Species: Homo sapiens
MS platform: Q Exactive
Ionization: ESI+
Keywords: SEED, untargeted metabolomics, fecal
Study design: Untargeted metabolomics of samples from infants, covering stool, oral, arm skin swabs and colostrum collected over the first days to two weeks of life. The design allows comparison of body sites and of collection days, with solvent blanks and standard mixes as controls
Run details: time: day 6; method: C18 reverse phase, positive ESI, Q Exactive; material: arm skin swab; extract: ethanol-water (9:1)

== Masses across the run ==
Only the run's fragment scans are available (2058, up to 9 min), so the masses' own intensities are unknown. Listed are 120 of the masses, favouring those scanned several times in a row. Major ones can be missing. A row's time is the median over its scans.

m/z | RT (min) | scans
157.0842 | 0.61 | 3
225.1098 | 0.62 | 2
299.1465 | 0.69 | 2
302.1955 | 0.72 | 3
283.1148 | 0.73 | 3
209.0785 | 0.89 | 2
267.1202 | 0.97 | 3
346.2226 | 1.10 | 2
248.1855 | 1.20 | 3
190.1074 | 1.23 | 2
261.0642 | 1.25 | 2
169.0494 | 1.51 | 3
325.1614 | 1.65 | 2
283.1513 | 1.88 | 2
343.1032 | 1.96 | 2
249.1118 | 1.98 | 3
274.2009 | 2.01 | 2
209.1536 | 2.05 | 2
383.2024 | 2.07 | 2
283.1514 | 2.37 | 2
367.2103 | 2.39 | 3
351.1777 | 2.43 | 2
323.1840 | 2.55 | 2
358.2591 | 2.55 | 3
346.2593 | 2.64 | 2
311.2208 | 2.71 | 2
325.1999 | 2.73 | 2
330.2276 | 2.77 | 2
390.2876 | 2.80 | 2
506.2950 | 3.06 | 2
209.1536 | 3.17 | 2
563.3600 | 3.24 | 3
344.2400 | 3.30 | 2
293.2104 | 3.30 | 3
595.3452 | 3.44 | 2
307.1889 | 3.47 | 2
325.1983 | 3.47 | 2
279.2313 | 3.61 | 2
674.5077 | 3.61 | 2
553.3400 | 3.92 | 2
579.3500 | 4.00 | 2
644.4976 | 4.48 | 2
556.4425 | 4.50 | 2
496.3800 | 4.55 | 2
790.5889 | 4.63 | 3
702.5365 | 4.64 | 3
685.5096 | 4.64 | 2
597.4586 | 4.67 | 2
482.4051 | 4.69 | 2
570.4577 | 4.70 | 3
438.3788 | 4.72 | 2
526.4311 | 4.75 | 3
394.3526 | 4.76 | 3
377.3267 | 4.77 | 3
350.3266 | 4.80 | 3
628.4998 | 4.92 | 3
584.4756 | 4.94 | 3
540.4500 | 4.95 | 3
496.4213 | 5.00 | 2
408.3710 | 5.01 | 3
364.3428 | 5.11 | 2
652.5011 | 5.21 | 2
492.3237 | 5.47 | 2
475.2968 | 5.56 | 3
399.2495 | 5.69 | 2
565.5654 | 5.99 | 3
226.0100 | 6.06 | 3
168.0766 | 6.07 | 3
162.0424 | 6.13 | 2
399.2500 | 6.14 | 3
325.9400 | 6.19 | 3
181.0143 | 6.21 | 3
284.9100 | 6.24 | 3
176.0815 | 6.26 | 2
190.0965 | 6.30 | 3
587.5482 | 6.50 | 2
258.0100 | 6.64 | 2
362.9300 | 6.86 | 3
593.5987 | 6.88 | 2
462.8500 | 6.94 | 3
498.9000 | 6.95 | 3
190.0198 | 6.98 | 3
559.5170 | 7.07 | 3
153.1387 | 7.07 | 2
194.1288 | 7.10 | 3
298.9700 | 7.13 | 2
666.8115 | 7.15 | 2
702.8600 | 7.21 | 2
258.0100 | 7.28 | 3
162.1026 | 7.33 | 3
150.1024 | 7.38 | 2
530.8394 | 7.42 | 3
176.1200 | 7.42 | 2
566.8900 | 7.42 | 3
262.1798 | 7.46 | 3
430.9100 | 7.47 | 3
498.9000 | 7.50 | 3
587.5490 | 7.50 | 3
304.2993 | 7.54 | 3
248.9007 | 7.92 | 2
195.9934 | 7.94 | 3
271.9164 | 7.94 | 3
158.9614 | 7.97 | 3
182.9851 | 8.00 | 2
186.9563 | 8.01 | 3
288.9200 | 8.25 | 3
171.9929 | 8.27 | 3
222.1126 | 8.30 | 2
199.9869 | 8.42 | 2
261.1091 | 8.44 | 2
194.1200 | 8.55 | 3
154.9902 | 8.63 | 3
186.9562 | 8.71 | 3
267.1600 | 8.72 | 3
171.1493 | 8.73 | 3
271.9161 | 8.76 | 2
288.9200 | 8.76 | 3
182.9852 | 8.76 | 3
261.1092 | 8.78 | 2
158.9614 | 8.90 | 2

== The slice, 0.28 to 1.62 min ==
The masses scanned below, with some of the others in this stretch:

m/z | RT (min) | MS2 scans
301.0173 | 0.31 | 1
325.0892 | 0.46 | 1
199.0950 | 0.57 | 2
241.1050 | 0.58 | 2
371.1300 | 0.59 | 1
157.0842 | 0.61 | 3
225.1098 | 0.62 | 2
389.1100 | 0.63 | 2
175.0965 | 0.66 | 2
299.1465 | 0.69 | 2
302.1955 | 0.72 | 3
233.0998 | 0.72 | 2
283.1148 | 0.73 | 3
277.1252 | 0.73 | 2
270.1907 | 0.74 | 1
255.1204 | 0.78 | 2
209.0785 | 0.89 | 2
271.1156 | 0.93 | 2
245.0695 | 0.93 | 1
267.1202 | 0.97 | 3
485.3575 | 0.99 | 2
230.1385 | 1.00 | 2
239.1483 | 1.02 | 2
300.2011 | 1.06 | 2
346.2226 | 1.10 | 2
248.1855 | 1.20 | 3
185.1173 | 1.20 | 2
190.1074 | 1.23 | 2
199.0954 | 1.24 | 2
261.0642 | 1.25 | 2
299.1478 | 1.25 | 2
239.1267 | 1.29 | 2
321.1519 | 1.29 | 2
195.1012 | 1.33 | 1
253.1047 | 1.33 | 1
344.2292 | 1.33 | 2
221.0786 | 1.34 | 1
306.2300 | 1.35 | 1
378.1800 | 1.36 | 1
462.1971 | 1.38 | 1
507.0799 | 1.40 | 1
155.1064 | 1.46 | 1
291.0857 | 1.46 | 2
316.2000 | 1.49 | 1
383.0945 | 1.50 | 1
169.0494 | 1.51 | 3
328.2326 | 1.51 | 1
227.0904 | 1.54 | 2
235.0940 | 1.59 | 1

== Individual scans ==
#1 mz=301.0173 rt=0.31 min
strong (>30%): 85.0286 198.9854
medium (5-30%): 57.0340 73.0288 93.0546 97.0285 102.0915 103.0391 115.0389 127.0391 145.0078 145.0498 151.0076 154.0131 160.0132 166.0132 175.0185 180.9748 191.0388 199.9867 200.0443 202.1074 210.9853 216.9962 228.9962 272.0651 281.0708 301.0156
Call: Fragments with one fitting formula: 154.0131 C6H4NO4+, 115.0389 C5H7O3+, 103.0391 C4H7O3+, 93.0546 C3H9O3+, 85.0286 C4H5O2+, 73.0288 C3H5O2+, 57.0340 C3H5O+. Formula: undetermined. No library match.

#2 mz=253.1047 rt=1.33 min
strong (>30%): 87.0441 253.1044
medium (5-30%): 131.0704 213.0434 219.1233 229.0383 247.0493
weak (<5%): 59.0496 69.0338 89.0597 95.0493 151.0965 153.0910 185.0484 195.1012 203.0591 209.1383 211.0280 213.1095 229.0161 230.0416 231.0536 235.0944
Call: Ion C11H18NaO5+, likely [M+Na]+ of C11H18O5; structure open. This scan alone may not settle the call. (p = 0.90).
Fragment ions:
- m/z 87.0441 C4H7O2+
- m/z 89.0597 C4H9O2+
- m/z 95.0493 C6H7O+
- m/z 131.0704 C6H11O3+
- m/z 151.0965 C6H15O4+
- m/z 235.0944 C11H16NaO4+ (H2O lost)
- m/z 253.1044 C11H18NaO5+ (precursor)

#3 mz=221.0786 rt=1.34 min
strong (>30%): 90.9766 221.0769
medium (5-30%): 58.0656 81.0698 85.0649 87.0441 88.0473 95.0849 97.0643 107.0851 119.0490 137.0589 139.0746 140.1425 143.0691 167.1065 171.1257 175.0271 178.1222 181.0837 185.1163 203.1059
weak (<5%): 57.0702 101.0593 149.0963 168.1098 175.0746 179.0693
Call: Ion formula probably C10H14NaO4+. This scan alone may not settle the call.

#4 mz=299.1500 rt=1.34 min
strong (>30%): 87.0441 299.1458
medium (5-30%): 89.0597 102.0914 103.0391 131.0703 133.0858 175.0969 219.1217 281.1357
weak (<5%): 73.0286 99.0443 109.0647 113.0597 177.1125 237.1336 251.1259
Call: Formula candidates: C15H23O6+ 0.70; C16H19N4O2+ 0.30. The first would be C15H22O6 as [M+H]+. Assuming C15H23O6+: fragments: 219.1217 C10H19O5+, 175.0969 C8H15O4+, 133.0858 C6H13O3+, 131.0703 C6H11O3+, 103.0391 C4H7O3+, 99.0443 C5H7O2+, 89.0597 C4H9O2+, 87.0441 C4H7O2+. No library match.

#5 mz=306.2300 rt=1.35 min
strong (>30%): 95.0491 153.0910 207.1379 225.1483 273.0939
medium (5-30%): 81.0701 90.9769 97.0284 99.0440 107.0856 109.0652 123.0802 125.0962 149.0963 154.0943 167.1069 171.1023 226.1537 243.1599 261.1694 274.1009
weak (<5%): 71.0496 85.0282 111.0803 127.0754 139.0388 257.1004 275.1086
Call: Fragments with one fitting formula: 81.0701 C6H9+. Formula: undetermined. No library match.

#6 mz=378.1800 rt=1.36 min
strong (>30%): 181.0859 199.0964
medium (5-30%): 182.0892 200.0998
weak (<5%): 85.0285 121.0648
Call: Formula: undetermined. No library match.

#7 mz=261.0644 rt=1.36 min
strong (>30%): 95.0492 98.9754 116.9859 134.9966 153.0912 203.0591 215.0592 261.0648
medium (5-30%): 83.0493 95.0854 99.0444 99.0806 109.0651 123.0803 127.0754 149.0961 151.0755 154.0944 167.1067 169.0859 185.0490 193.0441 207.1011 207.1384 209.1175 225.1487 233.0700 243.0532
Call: Probably not a sample metabolite as such: calcium adduct ion, CaC9H17O6+. (p = 0.55)

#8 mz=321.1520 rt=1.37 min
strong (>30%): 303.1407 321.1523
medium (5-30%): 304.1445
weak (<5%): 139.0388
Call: Mass differences fit H2O to 303.1407. Formula candidates: C18H25O3S+ 0.81. The first would be C18H24O3S as [M+H]+. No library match.

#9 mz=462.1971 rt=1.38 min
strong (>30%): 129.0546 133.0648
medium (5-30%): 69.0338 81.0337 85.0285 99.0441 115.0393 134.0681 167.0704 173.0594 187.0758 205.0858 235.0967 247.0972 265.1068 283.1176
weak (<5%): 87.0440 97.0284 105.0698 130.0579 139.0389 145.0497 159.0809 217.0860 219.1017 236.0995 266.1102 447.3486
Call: Ion C20H32NO11+, likely [M+NH4]+ of C20H28O11; structure open. (p = 0.81).
Fragment ions:
- m/z 69.0338 C4H5O+
- m/z 81.0337 C5H5O+
- m/z 85.0285 C4H5O2+
- m/z 97.0284 C5H5O2+
- m/z 99.0441 C5H7O2+
- m/z 115.0393 C5H7O3+
- m/z 129.0546 C6H9O3+
- m/z 133.0648 C9H9O+
- m/z 159.0809 C11H11O+
- m/z 167.0704 C9H11O3+
- m/z 173.0594 C11H9O2+
- m/z 187.0758 C12H11O2+
- m/z 205.0858 C12H13O3+
- m/z 219.1017 C13H15O3+
- m/z 235.0967 C13H15O4+
- m/z 247.0972 C14H15O4+
- m/z 265.1068 C14H17O5+
- m/z 283.1176 C14H19O6+

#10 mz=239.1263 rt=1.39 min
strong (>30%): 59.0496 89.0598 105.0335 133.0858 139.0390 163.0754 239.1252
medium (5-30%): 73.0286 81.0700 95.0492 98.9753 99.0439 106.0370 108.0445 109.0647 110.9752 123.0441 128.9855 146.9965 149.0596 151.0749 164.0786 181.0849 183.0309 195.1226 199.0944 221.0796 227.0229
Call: Fragments with one fitting formula: 89.0598 C4H9O2+, 81.0700 C6H9+, 73.0286 C3H5O2+, 59.0496 C3H7O+. Formula candidates: C13H19O4+ 0.42. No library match.

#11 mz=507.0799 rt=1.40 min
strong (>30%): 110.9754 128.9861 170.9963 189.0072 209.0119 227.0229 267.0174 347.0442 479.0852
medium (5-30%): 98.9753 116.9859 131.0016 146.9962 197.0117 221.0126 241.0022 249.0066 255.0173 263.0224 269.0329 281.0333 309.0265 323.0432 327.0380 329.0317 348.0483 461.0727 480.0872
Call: Likely metal adduct ion. (p = 0.75)

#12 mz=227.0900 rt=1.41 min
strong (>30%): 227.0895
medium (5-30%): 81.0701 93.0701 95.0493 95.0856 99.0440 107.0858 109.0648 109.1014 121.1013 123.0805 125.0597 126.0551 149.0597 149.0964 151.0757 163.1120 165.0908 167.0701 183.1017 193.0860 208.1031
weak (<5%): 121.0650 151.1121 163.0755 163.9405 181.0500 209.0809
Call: Mass differences fit C2H4O2 to 167.0701. Formula candidates: C11H15O5+ 0.81. The first would be C11H14O5 as [M+H]+. Assuming C11H15O5+: assigned ions: 209.0809 C11H13O4+, 183.1017 C10H15O3+, 181.0500 C9H9O4+, 167.0701 C9H11O3+, 165.0908 C10H13O2+, 163.0755 C10H11O2+, 151.0757 C9H11O2+, 149.0964 C10H13O+, 149.0597 C9H9O2+, 125.0597 C7H9O2+, 123.0805 C8H11O+, 121.0650 C8H9O+, 109.1014 C8H13+, 109.0648 C7H9O+, 107.0858 C8H11+, 99.0440 C5H7O2+, 95.0856 C7H11+, 95.0493 C6H7O+, 93.0701 C7H9+, 81.0701 C6H9+. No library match.

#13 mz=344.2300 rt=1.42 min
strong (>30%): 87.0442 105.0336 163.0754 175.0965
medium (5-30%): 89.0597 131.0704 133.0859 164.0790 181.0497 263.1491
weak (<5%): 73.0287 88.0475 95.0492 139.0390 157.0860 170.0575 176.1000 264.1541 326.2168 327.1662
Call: Likely heptaethylene glycol, OCCOCCOCCOCCOCCOCCOCCO (C14H30O8, [M+NH4]+). (p = 0.76).
Fragment ions:
- m/z 87.0442 C4H7O2+
- m/z 89.0597 C4H9O2+
- m/z 105.0336 C7H5O+
- m/z 131.0704 C6H11O3+
- m/z 133.0859 C6H13O3+
- m/z 163.0754 C10H11O2+
- m/z 175.0965 C8H15O4+
- m/z 263.1491 C12H23O6+
- m/z 326.2168 C14H32NO7+ (H2O lost)
Structure candidates for C14H30O8 [M+NH4]+, most likely first:
- heptaethylene glycol, OCCOCCOCCOCCOCCOCCOCCO (0.76)
- not listed (0.24)

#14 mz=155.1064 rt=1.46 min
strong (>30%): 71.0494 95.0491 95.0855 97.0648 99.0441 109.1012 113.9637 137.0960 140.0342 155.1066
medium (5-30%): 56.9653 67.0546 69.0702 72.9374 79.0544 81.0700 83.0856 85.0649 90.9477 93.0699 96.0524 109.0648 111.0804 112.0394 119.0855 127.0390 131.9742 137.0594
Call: Ion C9H15O2+, likely [M+H]+ of C9H14O2; structure open. (p = 0.85).
Fragment ions:
- m/z 67.0546 C5H7+ (C4H8O2 lost)
- m/z 69.0702 C5H9+ (C4H6O2 lost)
- m/z 71.0494 C4H7O+ (C5H8O lost)
- m/z 79.0544 C6H7+ (C3H8O2 lost)
- m/z 81.0700 C6H9+ (C3H6O2 lost)
- m/z 83.0856 C6H11+ (C3H4O2 lost)
- m/z 85.0649 C5H9O+ (C4H6O lost)
- m/z 93.0699 C7H9+ (C2H6O2 lost)
- m/z 95.0491 C6H7O+ (C3H8O lost)
- m/z 95.0855 C7H11+ (C2H4O2 lost)
- m/z 97.0648 C6H9O+ (C3H6O lost)
- m/z 99.0441 C5H7O2+ (C4H8 lost)
- m/z 109.0648 C7H9O+ (C2H6O lost)
- m/z 109.1012 C8H13+ (CH2O2 lost)
- m/z 111.0804 C7H11O+ (C2H4O lost)
- m/z 119.0855 C9H11+ (2 H2O lost)
- m/z 137.0960 C9H13O+ (H2O lost)
- m/z 155.1066 C9H15O2+ (precursor)

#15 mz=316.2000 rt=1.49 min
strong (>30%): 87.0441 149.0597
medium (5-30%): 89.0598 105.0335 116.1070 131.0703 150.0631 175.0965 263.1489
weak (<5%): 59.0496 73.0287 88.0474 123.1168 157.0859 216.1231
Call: Fragments with one fitting formula: 89.0598 C4H9O2+, 87.0441 C4H7O2+. Formula: undetermined. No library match.

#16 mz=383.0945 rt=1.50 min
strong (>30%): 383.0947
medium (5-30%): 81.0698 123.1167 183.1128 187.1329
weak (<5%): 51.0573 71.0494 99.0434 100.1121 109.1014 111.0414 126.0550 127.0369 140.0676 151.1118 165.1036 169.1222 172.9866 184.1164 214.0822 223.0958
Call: Composition C15H20NaO10+; not identified further. This scan alone may not settle the call.

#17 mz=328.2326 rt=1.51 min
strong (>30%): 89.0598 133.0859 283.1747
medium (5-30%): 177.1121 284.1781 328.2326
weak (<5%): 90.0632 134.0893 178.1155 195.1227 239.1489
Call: Tentatively CCOCCOCCOCCOCCOCCOCCO (C14H30O7, [M+NH4]+). (p = 0.63). Class: Organooxygen compounds.
Fragment ions:
- m/z 89.0598 C4H9O2+
- m/z 133.0859 C6H13O3+
- m/z 177.1121 C8H17O4+
- m/z 195.1227 C8H19O5+
- m/z 239.1489 C10H23O6+ (C4H11NO lost)
- m/z 283.1747 C12H27O7+ (C2H7N lost)
- m/z 328.2326 C14H34NO7+ (precursor)
Structure candidates for C14H30O7 [M+NH4]+, most likely first:
- CCOCCOCCOCCOCCOCCOCCO (0.63)
- not listed (0.37)

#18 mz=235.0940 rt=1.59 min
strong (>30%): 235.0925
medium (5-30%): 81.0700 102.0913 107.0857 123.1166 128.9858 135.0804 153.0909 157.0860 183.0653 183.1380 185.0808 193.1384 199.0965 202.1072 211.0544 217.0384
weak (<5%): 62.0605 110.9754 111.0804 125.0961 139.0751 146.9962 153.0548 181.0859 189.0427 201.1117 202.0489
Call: Ion formula probably C11H16NaO4+. This scan alone may not settle the call.

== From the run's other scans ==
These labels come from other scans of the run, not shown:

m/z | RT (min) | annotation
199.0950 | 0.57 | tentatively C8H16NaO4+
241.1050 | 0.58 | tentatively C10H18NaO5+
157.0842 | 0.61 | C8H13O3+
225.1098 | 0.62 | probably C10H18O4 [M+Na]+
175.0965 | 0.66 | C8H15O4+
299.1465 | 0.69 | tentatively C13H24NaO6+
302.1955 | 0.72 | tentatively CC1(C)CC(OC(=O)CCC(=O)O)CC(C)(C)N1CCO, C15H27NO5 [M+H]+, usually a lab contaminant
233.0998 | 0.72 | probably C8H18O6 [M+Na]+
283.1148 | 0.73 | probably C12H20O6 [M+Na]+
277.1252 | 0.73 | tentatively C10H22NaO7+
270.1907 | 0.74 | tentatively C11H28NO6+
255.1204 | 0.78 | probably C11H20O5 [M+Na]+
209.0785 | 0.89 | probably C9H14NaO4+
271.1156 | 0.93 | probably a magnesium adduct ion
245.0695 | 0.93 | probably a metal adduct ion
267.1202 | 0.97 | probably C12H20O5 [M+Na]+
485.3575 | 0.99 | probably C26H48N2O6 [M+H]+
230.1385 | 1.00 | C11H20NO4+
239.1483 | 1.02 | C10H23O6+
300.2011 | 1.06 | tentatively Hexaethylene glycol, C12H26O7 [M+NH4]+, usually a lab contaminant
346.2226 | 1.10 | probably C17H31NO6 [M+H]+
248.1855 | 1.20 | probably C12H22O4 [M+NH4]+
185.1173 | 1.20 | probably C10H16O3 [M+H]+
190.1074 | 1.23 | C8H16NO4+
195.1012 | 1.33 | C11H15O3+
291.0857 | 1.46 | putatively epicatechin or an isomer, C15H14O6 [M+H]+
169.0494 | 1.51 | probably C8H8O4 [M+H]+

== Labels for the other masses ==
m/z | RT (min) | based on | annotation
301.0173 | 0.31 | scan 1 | unknown
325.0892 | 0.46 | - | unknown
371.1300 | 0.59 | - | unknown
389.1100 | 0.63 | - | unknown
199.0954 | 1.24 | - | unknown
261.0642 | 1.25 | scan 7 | probably a calcium adduct ion
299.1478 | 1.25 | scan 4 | unknown
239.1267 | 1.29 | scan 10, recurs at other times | unknown (perhaps background, or a peak's tail)
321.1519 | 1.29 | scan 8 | unknown
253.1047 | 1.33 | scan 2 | probably C11H18O5 [M+Na]+
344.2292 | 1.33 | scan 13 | likely heptaethylene glycol, C14H30O8 [M+NH4]+, usually a lab contaminant
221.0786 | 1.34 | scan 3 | tentatively C10H14NaO4+
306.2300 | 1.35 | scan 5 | unknown
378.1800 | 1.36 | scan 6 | unknown
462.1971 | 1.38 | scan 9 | probably C20H28O11 [M+NH4]+
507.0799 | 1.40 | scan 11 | probably a metal adduct ion
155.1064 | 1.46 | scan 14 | probably C9H14O2 [M+H]+
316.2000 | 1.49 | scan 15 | unknown
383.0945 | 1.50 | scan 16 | probably C15H20NaO10+
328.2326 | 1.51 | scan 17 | tentatively CCOCCOCCOCCOCCOCCOCCO, C14H30O7 [M+NH4]+, usually a lab contaminant
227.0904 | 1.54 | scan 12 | unknown
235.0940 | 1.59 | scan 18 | tentatively C11H16NaO4+